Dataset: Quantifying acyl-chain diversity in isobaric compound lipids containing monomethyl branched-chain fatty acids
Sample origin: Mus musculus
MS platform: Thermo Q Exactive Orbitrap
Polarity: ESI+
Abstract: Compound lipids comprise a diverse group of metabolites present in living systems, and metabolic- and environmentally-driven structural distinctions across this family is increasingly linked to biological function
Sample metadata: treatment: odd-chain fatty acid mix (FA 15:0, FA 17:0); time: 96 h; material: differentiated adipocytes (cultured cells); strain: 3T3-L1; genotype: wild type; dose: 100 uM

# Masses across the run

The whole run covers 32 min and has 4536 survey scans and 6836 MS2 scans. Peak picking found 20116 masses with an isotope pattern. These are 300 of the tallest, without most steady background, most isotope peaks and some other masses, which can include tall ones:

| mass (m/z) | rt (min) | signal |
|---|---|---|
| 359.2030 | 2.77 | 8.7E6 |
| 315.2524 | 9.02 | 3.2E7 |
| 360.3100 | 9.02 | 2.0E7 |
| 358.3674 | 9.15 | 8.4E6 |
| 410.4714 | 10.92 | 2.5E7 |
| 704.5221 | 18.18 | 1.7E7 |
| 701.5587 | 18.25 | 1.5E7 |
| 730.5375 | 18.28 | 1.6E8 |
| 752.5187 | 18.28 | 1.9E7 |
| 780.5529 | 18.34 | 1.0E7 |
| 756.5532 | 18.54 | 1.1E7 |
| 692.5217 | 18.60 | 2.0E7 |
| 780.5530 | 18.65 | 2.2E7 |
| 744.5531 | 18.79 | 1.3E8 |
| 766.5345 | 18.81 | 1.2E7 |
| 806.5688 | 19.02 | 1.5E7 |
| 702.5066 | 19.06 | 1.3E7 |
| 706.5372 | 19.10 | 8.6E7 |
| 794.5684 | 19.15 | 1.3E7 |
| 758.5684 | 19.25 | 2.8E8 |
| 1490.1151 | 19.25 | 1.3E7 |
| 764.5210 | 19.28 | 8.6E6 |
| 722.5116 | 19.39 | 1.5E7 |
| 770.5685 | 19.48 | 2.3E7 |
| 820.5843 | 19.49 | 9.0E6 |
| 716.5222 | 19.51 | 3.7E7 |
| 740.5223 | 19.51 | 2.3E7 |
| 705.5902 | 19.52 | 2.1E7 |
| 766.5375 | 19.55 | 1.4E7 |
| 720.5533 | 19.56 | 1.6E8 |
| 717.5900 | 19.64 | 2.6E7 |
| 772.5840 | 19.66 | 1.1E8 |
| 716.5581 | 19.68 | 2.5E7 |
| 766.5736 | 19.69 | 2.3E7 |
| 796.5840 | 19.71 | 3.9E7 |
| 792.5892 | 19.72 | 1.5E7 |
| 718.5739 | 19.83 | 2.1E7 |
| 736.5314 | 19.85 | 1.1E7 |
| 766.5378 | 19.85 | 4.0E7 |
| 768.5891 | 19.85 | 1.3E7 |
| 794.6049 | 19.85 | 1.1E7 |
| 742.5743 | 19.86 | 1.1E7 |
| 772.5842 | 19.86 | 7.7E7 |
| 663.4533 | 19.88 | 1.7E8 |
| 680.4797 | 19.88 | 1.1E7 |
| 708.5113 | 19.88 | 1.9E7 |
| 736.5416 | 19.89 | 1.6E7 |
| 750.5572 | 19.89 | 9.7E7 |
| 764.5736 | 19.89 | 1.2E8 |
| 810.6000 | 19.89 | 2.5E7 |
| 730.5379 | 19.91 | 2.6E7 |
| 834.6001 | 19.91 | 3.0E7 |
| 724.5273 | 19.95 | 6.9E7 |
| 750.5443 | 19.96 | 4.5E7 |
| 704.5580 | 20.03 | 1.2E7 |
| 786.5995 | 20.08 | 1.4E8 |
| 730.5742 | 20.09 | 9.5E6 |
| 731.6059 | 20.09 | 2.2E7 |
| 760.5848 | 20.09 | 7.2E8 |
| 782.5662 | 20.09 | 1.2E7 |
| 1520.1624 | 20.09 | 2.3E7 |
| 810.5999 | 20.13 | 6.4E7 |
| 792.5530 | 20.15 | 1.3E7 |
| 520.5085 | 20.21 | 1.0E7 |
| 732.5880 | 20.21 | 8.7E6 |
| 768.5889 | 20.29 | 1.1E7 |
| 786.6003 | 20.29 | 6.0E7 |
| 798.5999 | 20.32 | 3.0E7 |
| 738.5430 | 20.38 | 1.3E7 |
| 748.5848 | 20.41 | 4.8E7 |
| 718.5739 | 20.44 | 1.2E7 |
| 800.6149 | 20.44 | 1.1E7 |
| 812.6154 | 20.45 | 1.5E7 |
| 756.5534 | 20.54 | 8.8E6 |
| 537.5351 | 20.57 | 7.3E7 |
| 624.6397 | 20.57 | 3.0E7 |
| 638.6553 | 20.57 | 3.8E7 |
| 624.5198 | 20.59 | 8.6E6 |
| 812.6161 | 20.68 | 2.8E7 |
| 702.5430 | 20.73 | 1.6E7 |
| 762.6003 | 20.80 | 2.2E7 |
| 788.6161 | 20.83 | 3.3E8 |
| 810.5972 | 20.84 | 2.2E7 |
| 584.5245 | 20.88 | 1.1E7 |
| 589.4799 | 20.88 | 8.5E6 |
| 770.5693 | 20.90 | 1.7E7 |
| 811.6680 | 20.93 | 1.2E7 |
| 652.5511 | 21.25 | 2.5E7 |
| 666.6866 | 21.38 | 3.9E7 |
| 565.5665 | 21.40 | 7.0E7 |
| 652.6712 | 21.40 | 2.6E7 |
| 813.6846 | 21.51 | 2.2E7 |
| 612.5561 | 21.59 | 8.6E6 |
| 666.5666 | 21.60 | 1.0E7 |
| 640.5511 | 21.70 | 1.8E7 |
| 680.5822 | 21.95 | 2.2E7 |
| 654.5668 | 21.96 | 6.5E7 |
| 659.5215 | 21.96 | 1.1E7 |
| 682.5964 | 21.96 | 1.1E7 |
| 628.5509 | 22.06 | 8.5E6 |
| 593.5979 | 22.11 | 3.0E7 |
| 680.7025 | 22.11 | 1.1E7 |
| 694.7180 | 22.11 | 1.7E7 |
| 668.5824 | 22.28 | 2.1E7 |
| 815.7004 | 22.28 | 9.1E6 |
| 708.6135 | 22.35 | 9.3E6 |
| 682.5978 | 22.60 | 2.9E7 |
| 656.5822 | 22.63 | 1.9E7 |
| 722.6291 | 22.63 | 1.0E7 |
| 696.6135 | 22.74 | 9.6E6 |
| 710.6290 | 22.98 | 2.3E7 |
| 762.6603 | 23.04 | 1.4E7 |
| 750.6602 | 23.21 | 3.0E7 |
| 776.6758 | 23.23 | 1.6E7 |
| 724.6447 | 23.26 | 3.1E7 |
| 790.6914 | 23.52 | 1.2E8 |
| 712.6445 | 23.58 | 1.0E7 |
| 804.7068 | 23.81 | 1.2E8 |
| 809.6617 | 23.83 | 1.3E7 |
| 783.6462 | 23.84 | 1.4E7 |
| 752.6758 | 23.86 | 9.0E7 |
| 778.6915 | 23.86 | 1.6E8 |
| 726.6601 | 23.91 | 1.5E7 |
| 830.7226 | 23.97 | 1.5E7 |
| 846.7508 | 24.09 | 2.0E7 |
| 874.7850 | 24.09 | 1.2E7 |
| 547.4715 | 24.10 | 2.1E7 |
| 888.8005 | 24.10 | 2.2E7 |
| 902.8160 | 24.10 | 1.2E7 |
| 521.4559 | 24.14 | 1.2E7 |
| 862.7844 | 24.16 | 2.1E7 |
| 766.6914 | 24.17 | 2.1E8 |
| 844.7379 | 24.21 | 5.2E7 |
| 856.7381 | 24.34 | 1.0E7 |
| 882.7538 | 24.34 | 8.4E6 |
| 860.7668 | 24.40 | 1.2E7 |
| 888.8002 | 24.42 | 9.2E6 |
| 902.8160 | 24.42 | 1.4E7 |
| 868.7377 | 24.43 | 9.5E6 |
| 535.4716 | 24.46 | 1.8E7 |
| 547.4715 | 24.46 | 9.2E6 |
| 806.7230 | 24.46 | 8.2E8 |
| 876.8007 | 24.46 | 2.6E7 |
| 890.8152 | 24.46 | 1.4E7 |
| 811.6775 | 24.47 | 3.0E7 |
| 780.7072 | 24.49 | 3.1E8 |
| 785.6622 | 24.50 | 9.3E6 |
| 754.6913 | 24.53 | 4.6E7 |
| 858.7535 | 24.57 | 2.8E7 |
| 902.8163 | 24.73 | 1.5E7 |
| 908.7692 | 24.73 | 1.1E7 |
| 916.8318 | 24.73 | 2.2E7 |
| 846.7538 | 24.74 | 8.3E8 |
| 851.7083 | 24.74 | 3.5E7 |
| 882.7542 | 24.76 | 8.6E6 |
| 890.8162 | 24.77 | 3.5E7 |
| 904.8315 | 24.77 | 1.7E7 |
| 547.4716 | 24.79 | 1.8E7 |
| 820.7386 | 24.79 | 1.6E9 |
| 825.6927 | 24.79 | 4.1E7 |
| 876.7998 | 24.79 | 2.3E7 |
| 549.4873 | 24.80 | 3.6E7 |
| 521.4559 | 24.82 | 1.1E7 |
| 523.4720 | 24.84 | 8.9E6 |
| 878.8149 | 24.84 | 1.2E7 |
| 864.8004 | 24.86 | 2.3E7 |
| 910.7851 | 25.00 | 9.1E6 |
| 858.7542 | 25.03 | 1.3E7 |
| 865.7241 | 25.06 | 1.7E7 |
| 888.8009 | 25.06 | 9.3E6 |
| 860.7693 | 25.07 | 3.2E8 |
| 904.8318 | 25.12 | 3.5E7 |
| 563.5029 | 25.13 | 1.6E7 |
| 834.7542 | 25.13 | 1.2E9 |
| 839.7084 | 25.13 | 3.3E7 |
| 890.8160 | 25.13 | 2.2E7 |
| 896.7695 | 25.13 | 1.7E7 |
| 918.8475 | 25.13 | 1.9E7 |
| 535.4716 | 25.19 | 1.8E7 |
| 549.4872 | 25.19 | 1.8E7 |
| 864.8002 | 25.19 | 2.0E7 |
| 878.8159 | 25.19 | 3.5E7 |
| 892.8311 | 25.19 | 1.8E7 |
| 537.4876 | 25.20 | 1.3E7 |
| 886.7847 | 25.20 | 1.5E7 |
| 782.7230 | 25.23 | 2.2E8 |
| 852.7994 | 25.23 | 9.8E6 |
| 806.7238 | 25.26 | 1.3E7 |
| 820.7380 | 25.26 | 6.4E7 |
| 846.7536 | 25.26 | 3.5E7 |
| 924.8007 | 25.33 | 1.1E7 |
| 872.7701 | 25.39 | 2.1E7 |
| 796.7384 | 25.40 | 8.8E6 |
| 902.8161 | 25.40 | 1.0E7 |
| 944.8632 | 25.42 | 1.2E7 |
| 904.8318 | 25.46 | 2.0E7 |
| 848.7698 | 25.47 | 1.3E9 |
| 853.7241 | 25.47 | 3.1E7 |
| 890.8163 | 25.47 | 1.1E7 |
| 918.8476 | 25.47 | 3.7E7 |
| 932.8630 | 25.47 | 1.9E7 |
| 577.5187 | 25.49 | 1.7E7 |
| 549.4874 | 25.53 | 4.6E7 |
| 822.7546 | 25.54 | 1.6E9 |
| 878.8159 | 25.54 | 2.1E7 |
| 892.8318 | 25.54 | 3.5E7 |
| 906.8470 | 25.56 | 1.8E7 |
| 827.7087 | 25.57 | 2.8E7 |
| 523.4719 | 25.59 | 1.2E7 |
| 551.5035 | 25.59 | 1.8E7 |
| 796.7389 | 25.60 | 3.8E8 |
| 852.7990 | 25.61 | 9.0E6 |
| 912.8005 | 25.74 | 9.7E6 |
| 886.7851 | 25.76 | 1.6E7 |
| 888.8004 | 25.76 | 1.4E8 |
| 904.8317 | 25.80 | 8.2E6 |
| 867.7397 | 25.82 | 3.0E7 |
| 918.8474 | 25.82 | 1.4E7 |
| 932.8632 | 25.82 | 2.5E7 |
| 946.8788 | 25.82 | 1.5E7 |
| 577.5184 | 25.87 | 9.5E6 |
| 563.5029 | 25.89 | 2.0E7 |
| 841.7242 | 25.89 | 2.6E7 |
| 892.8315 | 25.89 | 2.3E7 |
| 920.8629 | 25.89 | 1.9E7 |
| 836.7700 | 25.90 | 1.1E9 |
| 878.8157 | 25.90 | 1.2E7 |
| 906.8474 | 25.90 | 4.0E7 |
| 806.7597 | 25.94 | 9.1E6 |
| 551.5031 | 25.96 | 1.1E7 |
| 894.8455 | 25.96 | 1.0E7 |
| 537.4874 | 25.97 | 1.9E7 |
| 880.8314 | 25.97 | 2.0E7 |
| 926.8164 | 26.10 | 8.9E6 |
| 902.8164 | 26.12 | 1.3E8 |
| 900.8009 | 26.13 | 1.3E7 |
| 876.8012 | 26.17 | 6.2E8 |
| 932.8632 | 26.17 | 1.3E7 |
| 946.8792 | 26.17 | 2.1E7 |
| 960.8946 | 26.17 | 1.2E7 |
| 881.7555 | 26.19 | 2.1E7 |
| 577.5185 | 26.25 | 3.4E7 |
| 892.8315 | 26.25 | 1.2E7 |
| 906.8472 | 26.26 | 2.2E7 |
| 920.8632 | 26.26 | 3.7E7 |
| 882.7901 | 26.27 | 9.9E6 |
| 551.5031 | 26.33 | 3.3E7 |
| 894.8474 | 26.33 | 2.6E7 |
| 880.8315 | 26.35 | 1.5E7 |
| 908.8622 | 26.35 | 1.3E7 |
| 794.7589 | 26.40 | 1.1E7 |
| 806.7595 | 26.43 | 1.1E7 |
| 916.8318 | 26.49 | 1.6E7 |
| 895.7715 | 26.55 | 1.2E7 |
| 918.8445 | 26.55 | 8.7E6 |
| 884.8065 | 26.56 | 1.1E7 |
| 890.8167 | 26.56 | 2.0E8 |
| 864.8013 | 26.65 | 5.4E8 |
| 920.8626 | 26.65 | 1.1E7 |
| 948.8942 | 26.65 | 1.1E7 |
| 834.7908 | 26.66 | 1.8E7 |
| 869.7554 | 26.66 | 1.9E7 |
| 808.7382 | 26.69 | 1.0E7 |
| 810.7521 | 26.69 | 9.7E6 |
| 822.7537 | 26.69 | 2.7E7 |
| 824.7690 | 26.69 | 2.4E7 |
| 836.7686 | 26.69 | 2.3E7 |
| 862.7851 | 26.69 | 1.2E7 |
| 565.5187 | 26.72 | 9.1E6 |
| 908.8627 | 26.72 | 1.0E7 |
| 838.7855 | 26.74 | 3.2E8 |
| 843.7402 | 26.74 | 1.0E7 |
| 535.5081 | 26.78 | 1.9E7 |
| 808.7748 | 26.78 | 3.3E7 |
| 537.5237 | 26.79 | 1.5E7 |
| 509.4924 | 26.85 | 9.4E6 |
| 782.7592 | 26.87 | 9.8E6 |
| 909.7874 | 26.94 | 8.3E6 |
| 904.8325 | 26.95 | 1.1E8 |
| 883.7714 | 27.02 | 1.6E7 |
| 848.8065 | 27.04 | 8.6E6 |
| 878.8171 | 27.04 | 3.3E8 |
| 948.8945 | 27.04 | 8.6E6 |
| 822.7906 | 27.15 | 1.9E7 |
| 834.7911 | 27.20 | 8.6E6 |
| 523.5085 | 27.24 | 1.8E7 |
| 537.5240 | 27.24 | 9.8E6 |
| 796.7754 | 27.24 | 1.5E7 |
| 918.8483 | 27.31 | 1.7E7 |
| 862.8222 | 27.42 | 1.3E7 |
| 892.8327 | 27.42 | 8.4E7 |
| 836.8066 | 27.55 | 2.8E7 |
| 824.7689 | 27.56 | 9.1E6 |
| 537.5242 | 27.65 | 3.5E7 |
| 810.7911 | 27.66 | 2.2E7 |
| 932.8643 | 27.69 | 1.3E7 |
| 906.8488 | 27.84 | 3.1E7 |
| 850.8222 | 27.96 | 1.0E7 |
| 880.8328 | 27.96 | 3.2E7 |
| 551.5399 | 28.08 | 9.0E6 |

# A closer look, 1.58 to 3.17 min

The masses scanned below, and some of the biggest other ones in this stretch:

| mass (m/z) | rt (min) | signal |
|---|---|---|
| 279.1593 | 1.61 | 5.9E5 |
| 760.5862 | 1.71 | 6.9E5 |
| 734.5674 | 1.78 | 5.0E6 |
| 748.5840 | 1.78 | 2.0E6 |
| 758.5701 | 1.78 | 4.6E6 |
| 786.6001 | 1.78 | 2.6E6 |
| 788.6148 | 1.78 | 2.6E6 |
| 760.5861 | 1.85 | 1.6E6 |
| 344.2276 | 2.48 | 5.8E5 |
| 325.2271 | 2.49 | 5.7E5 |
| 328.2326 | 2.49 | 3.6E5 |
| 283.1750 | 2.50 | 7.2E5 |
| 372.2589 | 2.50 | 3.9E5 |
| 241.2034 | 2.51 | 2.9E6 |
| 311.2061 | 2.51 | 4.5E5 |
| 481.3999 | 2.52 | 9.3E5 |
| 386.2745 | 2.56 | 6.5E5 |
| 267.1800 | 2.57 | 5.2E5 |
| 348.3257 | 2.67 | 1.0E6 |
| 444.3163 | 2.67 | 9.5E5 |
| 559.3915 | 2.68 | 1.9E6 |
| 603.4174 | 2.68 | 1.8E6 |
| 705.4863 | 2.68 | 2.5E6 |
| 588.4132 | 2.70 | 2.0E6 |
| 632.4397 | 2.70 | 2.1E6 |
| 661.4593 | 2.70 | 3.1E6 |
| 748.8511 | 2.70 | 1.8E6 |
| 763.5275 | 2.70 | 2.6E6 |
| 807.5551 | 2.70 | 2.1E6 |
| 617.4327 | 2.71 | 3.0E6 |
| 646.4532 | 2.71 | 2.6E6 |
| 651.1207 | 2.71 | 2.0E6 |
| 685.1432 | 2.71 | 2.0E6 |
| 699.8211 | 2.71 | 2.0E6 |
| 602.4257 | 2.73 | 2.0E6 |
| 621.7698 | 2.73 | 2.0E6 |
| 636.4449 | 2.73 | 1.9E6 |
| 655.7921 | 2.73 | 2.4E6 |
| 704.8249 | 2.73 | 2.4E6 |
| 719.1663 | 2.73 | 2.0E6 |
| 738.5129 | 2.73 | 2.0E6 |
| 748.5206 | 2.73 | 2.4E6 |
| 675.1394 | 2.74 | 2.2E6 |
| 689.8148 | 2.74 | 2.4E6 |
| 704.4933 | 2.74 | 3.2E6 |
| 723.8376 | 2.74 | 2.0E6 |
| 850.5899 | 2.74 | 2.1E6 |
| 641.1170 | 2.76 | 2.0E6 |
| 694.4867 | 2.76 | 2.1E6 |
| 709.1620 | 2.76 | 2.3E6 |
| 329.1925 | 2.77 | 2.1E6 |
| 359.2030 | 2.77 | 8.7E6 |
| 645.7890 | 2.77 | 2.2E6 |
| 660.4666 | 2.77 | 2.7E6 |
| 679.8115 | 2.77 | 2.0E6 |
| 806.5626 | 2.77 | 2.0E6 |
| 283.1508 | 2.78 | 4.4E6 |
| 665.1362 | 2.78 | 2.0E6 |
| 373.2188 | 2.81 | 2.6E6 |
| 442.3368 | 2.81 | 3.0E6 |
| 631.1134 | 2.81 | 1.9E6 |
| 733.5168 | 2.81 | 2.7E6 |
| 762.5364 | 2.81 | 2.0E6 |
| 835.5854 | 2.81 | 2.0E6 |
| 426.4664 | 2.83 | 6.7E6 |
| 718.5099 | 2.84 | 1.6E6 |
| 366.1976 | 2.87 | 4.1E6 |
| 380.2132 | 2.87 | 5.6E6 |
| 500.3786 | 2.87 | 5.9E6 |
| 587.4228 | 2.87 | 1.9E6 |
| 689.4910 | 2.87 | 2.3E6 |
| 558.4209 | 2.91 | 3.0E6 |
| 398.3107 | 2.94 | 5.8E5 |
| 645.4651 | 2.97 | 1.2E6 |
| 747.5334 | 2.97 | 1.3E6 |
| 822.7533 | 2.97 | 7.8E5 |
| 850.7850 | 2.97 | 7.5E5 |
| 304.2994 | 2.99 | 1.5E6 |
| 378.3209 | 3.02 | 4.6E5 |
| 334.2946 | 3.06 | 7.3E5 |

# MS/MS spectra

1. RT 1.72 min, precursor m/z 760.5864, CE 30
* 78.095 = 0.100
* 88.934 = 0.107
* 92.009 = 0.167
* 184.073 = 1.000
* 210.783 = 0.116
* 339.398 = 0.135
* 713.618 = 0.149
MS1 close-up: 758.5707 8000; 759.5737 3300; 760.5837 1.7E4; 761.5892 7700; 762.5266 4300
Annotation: Lipid: PC 34:1 (C42H82NO8P, [M+H]+).
Annotated peaks:
- 339.398: C24H51+
- 184.073: C5H15NO4P+

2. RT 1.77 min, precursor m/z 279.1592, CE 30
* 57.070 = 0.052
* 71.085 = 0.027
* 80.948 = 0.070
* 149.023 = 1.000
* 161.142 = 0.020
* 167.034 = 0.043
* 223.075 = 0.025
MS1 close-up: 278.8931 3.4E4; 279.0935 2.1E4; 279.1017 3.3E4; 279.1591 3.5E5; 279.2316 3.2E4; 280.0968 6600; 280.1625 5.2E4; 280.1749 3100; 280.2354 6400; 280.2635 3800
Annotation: Composition C16H23O4+; not identified further. Estimated probability 1.00. Likely class: Benzene and substituted derivatives.
Annotated peaks:
- 167.034: C8H7O4+
- 149.023: C8H5O3+
- 57.070: C4H9+

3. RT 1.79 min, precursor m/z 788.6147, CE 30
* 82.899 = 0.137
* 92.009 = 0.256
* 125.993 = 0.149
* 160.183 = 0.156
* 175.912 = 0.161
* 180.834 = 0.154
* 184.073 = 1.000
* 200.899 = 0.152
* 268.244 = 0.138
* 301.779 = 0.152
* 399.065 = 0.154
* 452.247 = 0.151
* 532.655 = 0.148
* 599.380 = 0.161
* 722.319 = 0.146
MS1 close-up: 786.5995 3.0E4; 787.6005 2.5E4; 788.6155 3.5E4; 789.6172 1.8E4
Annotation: phosphatidylcholine; PC 36:1; C44H86NO8P; [M+H]+.
Annotated peaks:
- 184.073: C5H15NO4P+

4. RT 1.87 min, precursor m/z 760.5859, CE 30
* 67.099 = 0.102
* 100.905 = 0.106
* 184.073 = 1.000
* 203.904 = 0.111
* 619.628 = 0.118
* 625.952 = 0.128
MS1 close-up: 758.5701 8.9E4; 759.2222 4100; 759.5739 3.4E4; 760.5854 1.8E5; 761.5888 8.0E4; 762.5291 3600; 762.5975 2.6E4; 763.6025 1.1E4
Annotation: Level 3: PC 34:1 | C42H82NO8P | [M+H]+.
Annotated peaks:
- 184.073: C5H15NO4P+

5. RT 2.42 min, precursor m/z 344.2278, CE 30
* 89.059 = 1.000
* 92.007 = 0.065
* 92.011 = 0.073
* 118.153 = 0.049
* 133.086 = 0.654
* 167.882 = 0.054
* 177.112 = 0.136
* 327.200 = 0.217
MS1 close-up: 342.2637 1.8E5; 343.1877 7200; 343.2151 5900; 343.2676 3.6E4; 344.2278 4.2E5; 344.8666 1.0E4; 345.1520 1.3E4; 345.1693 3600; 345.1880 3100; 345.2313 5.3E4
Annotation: Best structure, with high confidence: heptaethylene glycol, OCCOCCOCCOCCOCCOCCOCCO (C14H30O8, [M+NH4]+). Estimated probability 0.95. Likely class: Organooxygen compounds.
Annotated peaks:
- 327.200: C14H31O8+
- 177.112: C8H17O4+ from *CCOCCOCCOCCO
- 133.086: C6H13O3+ from *CCOCCOCCO
- 89.059: C4H9O2+ from *CCOCCO
Chance of each structure for C14H30O8 [M+NH4]+:
- heptaethylene glycol, OCCOCCOCCOCCOCCOCCOCCO: 95%
- none of these: 5%

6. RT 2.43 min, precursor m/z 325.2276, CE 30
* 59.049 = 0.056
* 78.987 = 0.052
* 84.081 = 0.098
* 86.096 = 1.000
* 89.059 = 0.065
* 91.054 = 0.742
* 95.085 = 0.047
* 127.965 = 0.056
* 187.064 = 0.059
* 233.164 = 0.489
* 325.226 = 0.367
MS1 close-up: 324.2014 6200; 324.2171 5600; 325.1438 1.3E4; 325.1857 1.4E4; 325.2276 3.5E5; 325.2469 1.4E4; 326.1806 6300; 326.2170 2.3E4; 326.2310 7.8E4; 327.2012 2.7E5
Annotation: Composition C21H29N2O+; not identified further. Estimated probability 1.00.
Annotated peaks:
- 325.226: C21H29N2O+ (precursor)
- 233.164: C14H21N2O+
- 95.085: C7H11+
- 91.054: C7H7+
- 86.096: C5H12N+
- 84.081: C5H10N+
- 59.049: C3H7O+

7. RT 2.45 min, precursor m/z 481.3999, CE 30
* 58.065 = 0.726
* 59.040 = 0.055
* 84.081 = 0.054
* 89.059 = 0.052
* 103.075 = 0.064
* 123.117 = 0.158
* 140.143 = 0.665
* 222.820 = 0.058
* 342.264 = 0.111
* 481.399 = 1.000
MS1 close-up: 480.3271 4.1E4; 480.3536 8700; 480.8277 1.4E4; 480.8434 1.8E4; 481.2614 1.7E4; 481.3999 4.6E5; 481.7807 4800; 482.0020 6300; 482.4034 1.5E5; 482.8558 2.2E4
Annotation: [M+H]+, C28H52N2O4, CC1(C)CC(OC(=O)CCCCCCCCC(=O)OC2CC(C)(C)NC(C)(C)C2)CC(C)(C)N1, Bis(2,2,6,6-tetramethyl-4-piperidyl)sebacate [level 2].
Annotated peaks:
- 481.399: C28H53N2O4+ (precursor)
- 342.264: C19H36NO4+ from *OC(=O)CCCCCCCCC(=O)OC1CC(C)(C)NC(C)(C)C1
- 140.143: C9H18N+ from *C1CC(C)(C)NC(C)(C)C1
- 123.117: C9H15+
- 84.081: C5H10N+ tetrahydropyridinium (piperidine type)
- 58.065: C3H8N+

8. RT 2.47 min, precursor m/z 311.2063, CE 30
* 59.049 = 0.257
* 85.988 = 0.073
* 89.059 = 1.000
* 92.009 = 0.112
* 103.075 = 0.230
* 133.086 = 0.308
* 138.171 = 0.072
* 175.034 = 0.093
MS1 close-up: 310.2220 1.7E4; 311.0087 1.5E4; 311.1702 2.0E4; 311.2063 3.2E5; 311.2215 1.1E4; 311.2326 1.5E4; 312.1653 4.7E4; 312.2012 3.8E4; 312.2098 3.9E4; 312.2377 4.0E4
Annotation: C14H31O7+; most likely C14H30O7 as [M+H]+. No structure assigned. Estimated probability 0.96. Likely class: Organooxygen compounds.
Annotated peaks:
- 133.086: C6H13O3+
- 103.075: C5H11O2+
- 89.059: C4H9O2+
- 59.049: C3H7O+
Chance of each structure for C14H30O7 [M+H]+:
- CC(O)COC(C)COCCOCCOCCOCCO (in silico): 8%
- CC(CO)OCC(C)OCCOCCOCCOCCO (in silico): 7%
- CC(O)COCCOCCOCCOCCOCC(C)O (in silico): 3%
- none of these: 82%

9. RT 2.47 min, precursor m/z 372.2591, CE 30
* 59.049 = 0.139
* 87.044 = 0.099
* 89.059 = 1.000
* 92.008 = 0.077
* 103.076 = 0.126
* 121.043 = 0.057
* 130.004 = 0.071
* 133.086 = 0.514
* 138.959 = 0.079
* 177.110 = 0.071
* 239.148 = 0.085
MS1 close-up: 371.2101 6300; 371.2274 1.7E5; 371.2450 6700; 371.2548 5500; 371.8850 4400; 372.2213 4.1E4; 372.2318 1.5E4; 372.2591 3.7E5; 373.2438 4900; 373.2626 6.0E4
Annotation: C16H38NO8+; most likely C16H34O8 as [M+NH4]+. No structure assigned. Estimated probability 0.96. Likely class: Organooxygen compounds.
Annotated peaks:
- 239.148: C10H23O6+
- 133.086: C6H13O3+
- 103.076: C5H11O2+
- 89.059: C4H9O2+
- 87.044: C4H7O2+
- 59.049: C3H7O+
Chance of each structure for C16H34O8 [M+NH4]+:
- COCCOCCOCCOCCOCCOCCOCCOC: 8%
- CC(O)COC(C)COCCOCCOCCOCCOCCO (in silico): 6%
- OCCCOCCOCCOCCOCCOCCOCCCO: 4%
- none of these: 82%

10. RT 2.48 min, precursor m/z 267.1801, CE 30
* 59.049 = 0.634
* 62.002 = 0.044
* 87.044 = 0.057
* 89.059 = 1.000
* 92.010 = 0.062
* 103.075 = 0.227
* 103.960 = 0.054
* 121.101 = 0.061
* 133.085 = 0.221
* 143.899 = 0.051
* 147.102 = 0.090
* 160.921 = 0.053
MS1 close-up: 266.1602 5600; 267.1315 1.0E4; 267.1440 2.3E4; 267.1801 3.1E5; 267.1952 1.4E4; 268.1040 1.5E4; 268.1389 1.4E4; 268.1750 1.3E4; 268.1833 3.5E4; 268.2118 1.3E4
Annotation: C12H27O6+; most likely C12H26O6 as [M+H]+. No structure assigned. Estimated probability 0.98. Likely class: Organooxygen compounds.
Annotated peaks:
- 147.102: C7H15O3+
- 133.085: C6H13O3+
- 121.101: C9H13+
- 103.075: C5H11O2+
- 89.059: C4H9O2+
- 87.044: C4H7O2+
- 59.049: C3H7O+
Chance of each structure for C12H26O6 [M+H]+:
- CC(O)COCCOCCOCCOCC(C)O: 8%
- CC(CO)OCCOCCOCCOC(C)CO: 5%
- OCCCOCCOCCOCCOCCCO: 5%
- CC(CO)OCC(C)OCCOCCOCCO (in silico): 4%
- CC(O)COC(C)COCCOCCOCCO (in silico): 3%
- none of these: 75%

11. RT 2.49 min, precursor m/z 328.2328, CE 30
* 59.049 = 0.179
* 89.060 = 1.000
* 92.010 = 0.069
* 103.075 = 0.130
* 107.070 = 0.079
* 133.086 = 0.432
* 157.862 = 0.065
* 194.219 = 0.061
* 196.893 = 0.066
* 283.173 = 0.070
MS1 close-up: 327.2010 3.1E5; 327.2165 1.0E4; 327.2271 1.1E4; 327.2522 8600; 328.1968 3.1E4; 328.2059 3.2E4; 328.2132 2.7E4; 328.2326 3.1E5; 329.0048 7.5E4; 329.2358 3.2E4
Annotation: Elutes with scan 8, and the two masses fit one molecule, C14H30O7, as [M+H]+ there and [M+NH4]+ here. [M+NH4]+ of C14H30O7; best candidate, uncertain: COCCOCCOCCOCCOCCOCCOC. Estimated probability 0.57. Likely class: Organooxygen compounds.
Annotated peaks:
- 133.086: C6H13O3+
- 107.070: C4H11O3+
- 103.075: C5H11O2+
- 89.060: C4H9O2+
- 59.049: C3H7O+
Chance of each structure for C14H30O7 [M+NH4]+:
- COCCOCCOCCOCCOCCOCCOC: 57%
- none of these: 43%

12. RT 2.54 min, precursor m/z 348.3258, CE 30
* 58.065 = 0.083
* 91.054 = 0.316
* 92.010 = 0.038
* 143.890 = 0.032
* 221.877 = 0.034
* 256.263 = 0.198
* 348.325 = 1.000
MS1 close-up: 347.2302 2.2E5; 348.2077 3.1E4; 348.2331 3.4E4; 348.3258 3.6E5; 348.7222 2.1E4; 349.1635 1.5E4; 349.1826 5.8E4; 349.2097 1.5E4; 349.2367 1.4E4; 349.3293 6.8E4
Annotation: Composition C23H42NO+; not identified further. Estimated probability 1.00. Likely class: Benzene and substituted derivatives.
Annotated peaks:
- 348.325: C23H42NO+ (precursor)
- 256.263: C16H34NO+
- 91.054: C7H7+
- 58.065: C3H8N+

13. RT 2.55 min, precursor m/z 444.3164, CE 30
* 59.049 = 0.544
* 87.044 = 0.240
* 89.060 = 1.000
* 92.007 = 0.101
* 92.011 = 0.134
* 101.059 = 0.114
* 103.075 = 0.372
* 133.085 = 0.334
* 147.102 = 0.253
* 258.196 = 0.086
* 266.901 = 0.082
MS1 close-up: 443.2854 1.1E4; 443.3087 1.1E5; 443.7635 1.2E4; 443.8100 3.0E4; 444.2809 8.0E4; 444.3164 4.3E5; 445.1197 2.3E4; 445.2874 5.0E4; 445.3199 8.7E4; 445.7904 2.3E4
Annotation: C20H46NO9+; most likely C20H42O9 as [M+NH4]+. No structure assigned. Estimated probability 0.97.
Annotated peaks:
- 147.102: C7H15O3+
- 133.085: C6H13O3+
- 103.075: C5H11O2+
- 101.059: C5H9O2+
- 89.060: C4H9O2+
- 87.044: C4H7O2+
- 59.049: C3H7O+

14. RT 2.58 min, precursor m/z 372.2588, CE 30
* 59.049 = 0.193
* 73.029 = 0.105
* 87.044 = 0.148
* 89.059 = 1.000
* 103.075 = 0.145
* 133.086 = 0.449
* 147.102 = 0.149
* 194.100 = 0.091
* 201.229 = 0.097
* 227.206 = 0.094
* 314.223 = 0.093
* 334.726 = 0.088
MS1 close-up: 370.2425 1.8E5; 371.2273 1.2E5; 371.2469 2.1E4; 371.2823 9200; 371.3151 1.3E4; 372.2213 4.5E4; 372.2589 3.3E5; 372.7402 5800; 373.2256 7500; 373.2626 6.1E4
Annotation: C16H38NO8+; most likely C16H34O8 as [M+NH4]+. No structure assigned. Estimated probability 0.95. Likely class: Organooxygen compounds.
Annotated peaks:
- 147.102: C7H15O3+
- 133.086: C6H13O3+
- 103.075: C5H11O2+
- 89.059: C4H9O2+
- 87.044: C4H7O2+
- 73.029: C3H5O2+
- 59.049: C3H7O+
Chance of each structure for C16H34O8 [M+NH4]+:
- COCCOCCOCCOCCOCCOCCOCCOC: 8%
- CC(O)COC(C)COCCOCCOCCOCCOCCO (in silico): 6%
- OCCCOCCOCCOCCOCCOCCOCCCO: 4%
- none of these: 82%

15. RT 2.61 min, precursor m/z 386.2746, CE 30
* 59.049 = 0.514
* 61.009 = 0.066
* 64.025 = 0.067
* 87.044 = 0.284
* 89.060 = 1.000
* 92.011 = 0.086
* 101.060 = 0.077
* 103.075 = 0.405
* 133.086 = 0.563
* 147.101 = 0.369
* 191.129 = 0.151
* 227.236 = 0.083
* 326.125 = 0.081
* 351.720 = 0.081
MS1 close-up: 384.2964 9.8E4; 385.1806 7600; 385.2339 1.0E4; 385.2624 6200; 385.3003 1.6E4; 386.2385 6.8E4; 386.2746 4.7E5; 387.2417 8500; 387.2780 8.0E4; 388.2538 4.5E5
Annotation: C17H40NO8+; most likely C17H36O8 as [M+NH4]+. No structure assigned. Estimated probability 0.98.
Annotated peaks:
- 227.236: C15H31O+
- 191.129: C12H17NO+•
- 147.101: C7H15O3+
- 133.086: C6H13O3+
- 103.075: C5H11O2+
- 101.060: C5H9O2+
- 89.060: C4H9O2+
- 87.044: C4H7O2+
- 59.049: C3H7O+

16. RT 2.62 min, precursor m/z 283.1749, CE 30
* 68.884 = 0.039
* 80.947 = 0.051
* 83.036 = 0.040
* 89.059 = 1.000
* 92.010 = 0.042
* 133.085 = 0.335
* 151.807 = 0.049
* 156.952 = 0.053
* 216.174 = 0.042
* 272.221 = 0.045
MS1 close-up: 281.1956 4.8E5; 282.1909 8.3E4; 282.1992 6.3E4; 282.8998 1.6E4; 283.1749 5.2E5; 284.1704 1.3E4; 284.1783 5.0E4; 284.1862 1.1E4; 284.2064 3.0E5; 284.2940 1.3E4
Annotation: Best structure, with high confidence: Hexaethylene glycol, OCCOCCOCCOCCOCCOCCO (C12H26O7, [M+H]+). Estimated probability 0.94. Likely class: Organooxygen compounds.
Annotated peaks:
- 133.085: C6H13O3+ from *CCOCCOCCO
- 89.059: C4H9O2+ from *CCOCCO
Chance of each structure for C12H26O7 [M+H]+:
- Hexaethylene glycol, OCCOCCOCCOCCOCCOCCO: 94%
- none of these: 6%

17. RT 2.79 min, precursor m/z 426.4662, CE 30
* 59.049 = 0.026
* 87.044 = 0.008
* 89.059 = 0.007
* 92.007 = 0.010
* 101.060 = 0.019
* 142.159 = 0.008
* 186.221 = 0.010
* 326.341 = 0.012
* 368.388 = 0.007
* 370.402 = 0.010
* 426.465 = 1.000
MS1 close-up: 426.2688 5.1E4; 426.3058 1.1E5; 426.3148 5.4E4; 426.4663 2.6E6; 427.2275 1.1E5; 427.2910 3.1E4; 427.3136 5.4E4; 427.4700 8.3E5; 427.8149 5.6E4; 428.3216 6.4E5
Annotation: C28H60NO+; most likely C28H60NO as [M]+. No structure assigned. Estimated probability 0.92.
Annotated peaks:
- 426.465: C28H60NO+ (precursor)
- 368.388: C24H50NO+
- 326.341: C21H44NO+
- 186.221: C12H28N+
- 142.159: C9H20N+
- 59.049: C3H7O+
Chance of each structure for C28H60NO [M]+:
- CCCC[N+](CCCC)(CCCC)CCCCCCCCCCCCCCCCO (in silico): 20%
- none of these: 80%

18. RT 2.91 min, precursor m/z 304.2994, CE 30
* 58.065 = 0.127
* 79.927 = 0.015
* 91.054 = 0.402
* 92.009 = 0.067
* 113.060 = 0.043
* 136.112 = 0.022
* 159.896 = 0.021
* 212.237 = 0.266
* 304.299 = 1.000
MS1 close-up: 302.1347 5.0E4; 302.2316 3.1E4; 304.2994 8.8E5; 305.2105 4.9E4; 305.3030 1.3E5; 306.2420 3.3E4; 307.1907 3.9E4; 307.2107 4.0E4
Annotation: Benzododecinium, CCCCCCCCCCCC[N+](C)(C)Cc1ccccc1 or a close isomer (C21H38N, [M]+). Estimated probability 0.96. Likely class: Benzene and substituted derivatives.
Annotated peaks:
- 304.299: C21H38N+ (precursor)
- 212.237: C14H30N+
- 136.112: C9H14N+
- 91.054: C7H7+
- 58.065: C3H8N+

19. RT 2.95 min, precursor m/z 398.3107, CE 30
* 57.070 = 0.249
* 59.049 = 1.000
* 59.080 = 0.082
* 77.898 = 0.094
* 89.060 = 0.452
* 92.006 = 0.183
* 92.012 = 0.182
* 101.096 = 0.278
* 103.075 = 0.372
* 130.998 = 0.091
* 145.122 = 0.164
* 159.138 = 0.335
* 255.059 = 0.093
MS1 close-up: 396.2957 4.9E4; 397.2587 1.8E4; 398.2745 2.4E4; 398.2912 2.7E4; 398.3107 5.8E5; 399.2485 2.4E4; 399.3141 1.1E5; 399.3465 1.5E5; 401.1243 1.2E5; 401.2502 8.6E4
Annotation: C19H44NO7+; most likely C19H40O7 as [M+NH4]+. No structure assigned. Estimated probability 0.81.
Annotated peaks:
- 159.138: C9H19O2+
- 145.122: C8H17O2+
- 103.075: C5H11O2+
- 101.096: C6H13O+
- 89.060: C4H9O2+
- 59.049: C3H7O+
- 57.070: C4H9+

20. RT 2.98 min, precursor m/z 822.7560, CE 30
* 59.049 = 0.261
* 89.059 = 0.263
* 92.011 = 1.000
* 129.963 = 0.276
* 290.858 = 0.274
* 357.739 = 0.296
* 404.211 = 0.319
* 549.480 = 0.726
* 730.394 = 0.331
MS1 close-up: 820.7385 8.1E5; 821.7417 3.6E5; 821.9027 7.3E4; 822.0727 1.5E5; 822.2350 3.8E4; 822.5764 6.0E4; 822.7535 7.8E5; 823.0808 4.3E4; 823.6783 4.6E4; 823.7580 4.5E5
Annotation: Ion formula probably C51H100NO6+. This scan alone may not settle the call.

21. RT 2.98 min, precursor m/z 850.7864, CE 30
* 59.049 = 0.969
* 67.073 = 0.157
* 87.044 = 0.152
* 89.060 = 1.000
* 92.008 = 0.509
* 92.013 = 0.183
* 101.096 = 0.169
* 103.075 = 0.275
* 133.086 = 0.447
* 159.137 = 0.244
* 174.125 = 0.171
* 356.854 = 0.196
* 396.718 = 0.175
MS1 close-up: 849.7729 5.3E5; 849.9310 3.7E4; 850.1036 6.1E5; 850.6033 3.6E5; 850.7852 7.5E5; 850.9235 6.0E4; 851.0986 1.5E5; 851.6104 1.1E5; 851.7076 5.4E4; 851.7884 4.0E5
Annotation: Low-mass fragments fit 133.086 C6H13O3+, 103.075 C5H11O2+, 101.096 C6H13O+, 89.060 C4H9O2+, 87.044 C4H7O2+, 59.049 C3H7O+. No confident formula. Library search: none.

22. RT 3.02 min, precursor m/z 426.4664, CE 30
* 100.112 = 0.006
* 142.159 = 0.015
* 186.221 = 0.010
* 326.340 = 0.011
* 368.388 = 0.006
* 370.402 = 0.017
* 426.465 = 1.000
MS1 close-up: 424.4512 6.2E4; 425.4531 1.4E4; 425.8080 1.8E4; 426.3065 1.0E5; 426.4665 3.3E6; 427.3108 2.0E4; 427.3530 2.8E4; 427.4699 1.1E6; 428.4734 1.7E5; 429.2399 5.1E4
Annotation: Ion formula probably C28H60NO+. Estimated probability 0.74.
Annotated peaks:
- 426.465: C28H60NO+ (precursor)
- 370.402: C24H52NO+
- 368.388: C24H50NO+
- 326.340: C21H44NO+
- 186.221: C12H28N+
- 142.159: C9H20N+
- 100.112: C6H14N+
Chance of each structure for C28H60NO [M]+:
- triheptyl(7-hydroxyheptyl)azanium, CCCCCCC[N+](CCCCCCC)(CCCCCCC)CCCCCCCO: 14%
- none of these: 86%

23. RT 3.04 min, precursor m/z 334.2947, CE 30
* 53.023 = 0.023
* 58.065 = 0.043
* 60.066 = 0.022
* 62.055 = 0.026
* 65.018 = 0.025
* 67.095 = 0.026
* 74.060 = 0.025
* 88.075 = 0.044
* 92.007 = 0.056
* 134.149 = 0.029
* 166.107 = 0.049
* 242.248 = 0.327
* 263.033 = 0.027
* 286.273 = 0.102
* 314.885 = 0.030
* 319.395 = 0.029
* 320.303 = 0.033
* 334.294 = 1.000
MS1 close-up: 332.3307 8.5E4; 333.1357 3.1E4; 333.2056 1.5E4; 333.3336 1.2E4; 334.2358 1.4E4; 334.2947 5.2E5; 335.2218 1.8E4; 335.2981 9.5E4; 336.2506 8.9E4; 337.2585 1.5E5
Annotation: Composition C18H40NO4+; not identified further. Estimated probability 0.94. Likely class: Organonitrogen compounds. This scan alone may not settle the call.
Annotated peaks:
- 334.294: C18H40NO4+ (precursor)
- 286.273: C17H36NO2+
- 242.248: C15H32NO+
- 166.107: C6H16NO4+
- 88.075: C4H10NO+
- 74.060: C3H8NO+
- 58.065: C3H8N+
Chance of each structure:
- CCCCCCCCCCCC[N+](CO)(CCO)CC(O)CO as [M]+ (in silico): 8%
- 3-[2,3-dihydroxypropyl(dodecyl)amino]propane-1,2-diol, CCCCCCCCCCCCN(CC(O)CO)CC(O)CO as [M+H]+: 6%
- none of these: 86%

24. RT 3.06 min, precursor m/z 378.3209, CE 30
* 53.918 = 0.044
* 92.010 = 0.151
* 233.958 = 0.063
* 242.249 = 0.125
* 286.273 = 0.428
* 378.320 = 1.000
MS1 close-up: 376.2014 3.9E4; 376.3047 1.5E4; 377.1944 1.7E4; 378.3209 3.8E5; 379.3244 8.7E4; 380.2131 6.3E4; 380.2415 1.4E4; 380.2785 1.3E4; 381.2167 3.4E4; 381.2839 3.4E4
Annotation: Ranked ion formulas (unconfirmed): C20H44NO5+ 0.55. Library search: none.

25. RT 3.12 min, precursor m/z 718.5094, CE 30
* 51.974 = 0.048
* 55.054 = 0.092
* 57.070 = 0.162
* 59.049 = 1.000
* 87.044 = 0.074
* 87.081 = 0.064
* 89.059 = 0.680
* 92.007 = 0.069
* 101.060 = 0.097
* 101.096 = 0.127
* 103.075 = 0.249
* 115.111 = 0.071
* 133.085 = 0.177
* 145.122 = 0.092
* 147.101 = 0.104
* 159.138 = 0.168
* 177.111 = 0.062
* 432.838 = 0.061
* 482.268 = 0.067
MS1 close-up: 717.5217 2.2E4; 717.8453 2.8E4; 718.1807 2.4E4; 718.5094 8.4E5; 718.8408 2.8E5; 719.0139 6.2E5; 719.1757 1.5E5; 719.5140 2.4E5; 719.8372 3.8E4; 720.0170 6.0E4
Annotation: Ranked ion formulas (unconfirmed): C38H72NO11+ 0.87. Assuming C38H72NO11+: fragments: 159.138 C9H19O2+, 147.101 C7H15O3+, 145.122 C8H17O2+, 115.111 C7H15O+, 103.075 C5H11O2+, 101.096 C6H13O+, 101.060 C5H9O2+, 87.081 C5H11O+, 87.044 C4H7O2+, 59.049 C3H7O+, 57.070 C4H9+, 55.054 C4H7+. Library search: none. The spectrum may be mixed.

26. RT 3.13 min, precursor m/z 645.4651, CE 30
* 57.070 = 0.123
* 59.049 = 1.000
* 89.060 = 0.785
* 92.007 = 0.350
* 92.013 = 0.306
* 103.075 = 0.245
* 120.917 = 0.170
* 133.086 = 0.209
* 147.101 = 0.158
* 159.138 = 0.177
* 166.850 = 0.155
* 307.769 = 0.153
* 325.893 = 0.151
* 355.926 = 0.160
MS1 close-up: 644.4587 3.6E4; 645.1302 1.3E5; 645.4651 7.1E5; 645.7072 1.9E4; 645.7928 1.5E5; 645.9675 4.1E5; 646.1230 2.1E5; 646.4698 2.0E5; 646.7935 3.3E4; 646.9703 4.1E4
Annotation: Low-mass fragments fit 159.138 C9H19O2+, 147.101 C7H15O3+, 133.086 C6H13O3+, 103.075 C5H11O2+, 89.060 C4H9O2+, 59.049 C3H7O+, 57.070 C4H9+. No confident formula. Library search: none. The spectrum may be mixed.

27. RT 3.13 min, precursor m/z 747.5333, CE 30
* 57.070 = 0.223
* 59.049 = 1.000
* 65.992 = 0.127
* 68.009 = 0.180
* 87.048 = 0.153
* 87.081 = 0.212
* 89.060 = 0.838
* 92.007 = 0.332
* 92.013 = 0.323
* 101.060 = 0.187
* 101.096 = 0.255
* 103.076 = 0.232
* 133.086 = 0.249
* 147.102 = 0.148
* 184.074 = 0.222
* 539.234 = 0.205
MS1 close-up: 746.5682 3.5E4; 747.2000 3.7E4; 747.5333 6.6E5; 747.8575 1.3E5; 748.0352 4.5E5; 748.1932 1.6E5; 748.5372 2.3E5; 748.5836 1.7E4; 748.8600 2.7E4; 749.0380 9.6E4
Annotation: Low-mass fragments fit 103.076 C5H11O2+, 101.096 C6H13O+, 101.060 C5H9O2+, 89.060 C4H9O2+, 87.081 C5H11O+, 59.049 C3H7O+, 57.070 C4H9+. No confident formula. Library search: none.

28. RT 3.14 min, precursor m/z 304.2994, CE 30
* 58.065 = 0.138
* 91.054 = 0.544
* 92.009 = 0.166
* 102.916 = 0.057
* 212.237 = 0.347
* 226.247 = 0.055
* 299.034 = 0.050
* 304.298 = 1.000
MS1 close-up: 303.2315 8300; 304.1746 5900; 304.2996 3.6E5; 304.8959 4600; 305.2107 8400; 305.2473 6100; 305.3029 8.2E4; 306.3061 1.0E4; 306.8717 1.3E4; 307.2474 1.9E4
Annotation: Benzododecinium, CCCCCCCCCCCC[N+](C)(C)Cc1ccccc1 or a close isomer (C21H38N, [M]+). Estimated probability 0.94.
Annotated peaks:
- 304.298: C21H38N+ (precursor)
- 212.237: C14H30N+
- 91.054: C7H7+
- 58.065: C3H8N+

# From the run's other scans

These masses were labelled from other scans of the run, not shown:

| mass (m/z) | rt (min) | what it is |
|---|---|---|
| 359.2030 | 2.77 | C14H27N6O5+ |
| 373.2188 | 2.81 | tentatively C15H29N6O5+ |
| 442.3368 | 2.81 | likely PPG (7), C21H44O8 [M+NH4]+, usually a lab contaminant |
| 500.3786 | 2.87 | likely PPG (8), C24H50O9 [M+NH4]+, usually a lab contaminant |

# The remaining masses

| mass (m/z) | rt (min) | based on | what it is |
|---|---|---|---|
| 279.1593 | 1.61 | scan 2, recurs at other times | C16H23O4+ (perhaps background, or a peak's tail) |
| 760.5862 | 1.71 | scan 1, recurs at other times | PC 34:1, C42H82NO8P [M+H]+ (perhaps background, or a peak's tail) |
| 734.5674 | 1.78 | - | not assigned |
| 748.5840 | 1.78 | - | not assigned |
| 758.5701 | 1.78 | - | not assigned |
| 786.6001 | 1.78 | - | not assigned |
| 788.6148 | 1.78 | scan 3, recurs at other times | PC 36:1, C44H86NO8P [M+H]+ (perhaps background, or a peak's tail) |
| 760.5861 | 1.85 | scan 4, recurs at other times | PC 34:1, C42H82NO8P [M+H]+ (perhaps background, or a peak's tail) |
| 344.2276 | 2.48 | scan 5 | heptaethylene glycol, C14H30O8 [M+NH4]+, usually a lab contaminant |
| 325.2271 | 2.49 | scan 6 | C21H29N2O+ |
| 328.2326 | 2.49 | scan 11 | tentatively COCCOCCOCCOCCOCCOCCOC, C14H30O7 [M+NH4]+, usually a lab contaminant |
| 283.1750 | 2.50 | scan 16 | Hexaethylene glycol, C12H26O7 [M+H]+, usually a lab contaminant |
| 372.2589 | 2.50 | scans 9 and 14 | probably C16H34O8 [M+NH4]+ |
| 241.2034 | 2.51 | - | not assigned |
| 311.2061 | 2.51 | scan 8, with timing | probably [M+H]+ of the molecule that gives 328.2326 (tentatively COCCOCCOCCOCCOCCOCCOC), usually a lab contaminant |
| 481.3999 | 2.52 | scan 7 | putatively Bis(2,2,6,6-tetramethyl-4-piperidyl)sebacate, C28H52N2O4 [M+H]+, usually a lab contaminant |
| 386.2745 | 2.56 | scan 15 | probably C17H36O8 [M+NH4]+ |
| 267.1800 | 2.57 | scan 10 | probably C12H26O6 [M+H]+ |
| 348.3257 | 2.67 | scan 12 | C23H42NO+ |
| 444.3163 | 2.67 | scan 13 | probably C20H42O9 [M+NH4]+ |
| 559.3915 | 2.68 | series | likely a PEG-type polymer or detergent, one of a series 44.026 Da apart in neutral mass |
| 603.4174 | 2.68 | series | likely a PEG-type polymer or detergent, one of a series 44.026 Da apart in neutral mass |
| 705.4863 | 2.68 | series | likely a PEG-type polymer or detergent, one of a series 44.026 Da apart in neutral mass |
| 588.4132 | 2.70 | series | likely a PEG-type polymer or detergent, one of a series 44.026 Da apart in neutral mass |
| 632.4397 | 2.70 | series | likely a PEG-type polymer or detergent, one of a series 44.026 Da apart in neutral mass |
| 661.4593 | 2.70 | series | likely a PEG-type polymer or detergent, one of a series 44.026 Da apart in neutral mass |
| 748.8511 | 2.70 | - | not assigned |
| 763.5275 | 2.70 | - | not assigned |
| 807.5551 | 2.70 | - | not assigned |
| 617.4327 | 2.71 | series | likely a PEG-type polymer or detergent, one of a series 44.026 Da apart in neutral mass |
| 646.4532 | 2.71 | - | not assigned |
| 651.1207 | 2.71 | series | likely a PEG-type polymer or detergent, one of a series 44.026 Da apart in neutral mass |
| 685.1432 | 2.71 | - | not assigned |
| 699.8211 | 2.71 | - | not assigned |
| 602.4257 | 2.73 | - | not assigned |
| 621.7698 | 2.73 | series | likely a PEG-type polymer or detergent, one of a series 44.026 Da apart in neutral mass |
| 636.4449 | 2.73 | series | likely a PEG-type polymer or detergent, one of a series 44.026 Da apart in neutral mass |
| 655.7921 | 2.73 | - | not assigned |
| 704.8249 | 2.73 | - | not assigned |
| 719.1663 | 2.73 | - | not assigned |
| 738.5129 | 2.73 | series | likely a PEG-type polymer or detergent, one of a series 44.026 Da apart in neutral mass |
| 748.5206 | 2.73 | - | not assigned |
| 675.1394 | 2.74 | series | likely a PEG-type polymer or detergent, one of a series 44.026 Da apart in neutral mass |
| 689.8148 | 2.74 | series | likely a PEG-type polymer or detergent, one of a series 44.026 Da apart in neutral mass |
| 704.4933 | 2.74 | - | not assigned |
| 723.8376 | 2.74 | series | likely a PEG-type polymer or detergent, one of a series 44.026 Da apart in neutral mass |
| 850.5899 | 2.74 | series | likely a PEG-type polymer or detergent, one of a series 44.026 Da apart in neutral mass |
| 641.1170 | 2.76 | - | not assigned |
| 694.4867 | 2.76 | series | likely a PEG-type polymer or detergent, one of a series 44.026 Da apart in neutral mass |
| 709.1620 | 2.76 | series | likely a PEG-type polymer or detergent, one of a series 44.026 Da apart in neutral mass |
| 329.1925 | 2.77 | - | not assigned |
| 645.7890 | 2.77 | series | likely a PEG-type polymer or detergent, one of a series 44.026 Da apart in neutral mass |
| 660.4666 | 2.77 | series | likely a PEG-type polymer or detergent, one of a series 44.026 Da apart in neutral mass |
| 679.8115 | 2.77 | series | likely a PEG-type polymer or detergent, one of a series 44.026 Da apart in neutral mass |
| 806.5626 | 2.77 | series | likely a PEG-type polymer or detergent, one of a series 44.026 Da apart in neutral mass |
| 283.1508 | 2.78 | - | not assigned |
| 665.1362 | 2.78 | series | likely a PEG-type polymer or detergent, one of a series 44.026 Da apart in neutral mass |
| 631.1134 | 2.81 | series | likely a PEG-type polymer or detergent, one of a series 44.026 Da apart in neutral mass |
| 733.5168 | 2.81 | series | likely a PEG-type polymer or detergent, one of a series 44.026 Da apart in neutral mass |
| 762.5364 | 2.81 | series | likely a PEG-type polymer or detergent, one of a series 44.026 Da apart in neutral mass |
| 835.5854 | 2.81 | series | likely a PEG-type polymer or detergent, one of a series 44.026 Da apart in neutral mass |
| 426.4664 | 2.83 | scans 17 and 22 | probably C28H60NO [M]+ |
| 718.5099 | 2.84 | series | likely a PEG-type polymer or detergent, one of a series 44.026 Da apart in neutral mass |
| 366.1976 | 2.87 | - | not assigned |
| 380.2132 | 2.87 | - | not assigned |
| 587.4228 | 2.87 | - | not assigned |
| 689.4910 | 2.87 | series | likely a PEG-type polymer or detergent, one of a series 44.026 Da apart in neutral mass |
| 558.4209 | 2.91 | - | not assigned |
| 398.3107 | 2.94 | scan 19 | probably C19H40O7 [M+NH4]+ |
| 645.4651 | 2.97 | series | likely a PEG-type polymer or detergent, one of a series 44.026 Da apart in neutral mass |
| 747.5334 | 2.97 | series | likely a PEG-type polymer or detergent, one of a series 44.026 Da apart in neutral mass |
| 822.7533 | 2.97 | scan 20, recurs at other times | tentatively C51H100NO6+ (perhaps background, or a peak's tail) |
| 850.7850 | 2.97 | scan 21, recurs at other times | not assigned (perhaps background, or a peak's tail) |
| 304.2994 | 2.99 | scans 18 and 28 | Benzododecinium or an isomer, C21H38N [M]+, usually a lab contaminant |
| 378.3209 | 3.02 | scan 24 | not assigned |
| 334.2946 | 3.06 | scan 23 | probably C18H40NO4+ |

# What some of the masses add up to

- At 2.49 min, 2 masses probably come from one molecule, tentatively COCCOCCOCCOCCOCCOCCOC (C14H30O7), usually a lab contaminant: 328.2326 [M+NH4]+ and 311.2061 [M+H]+.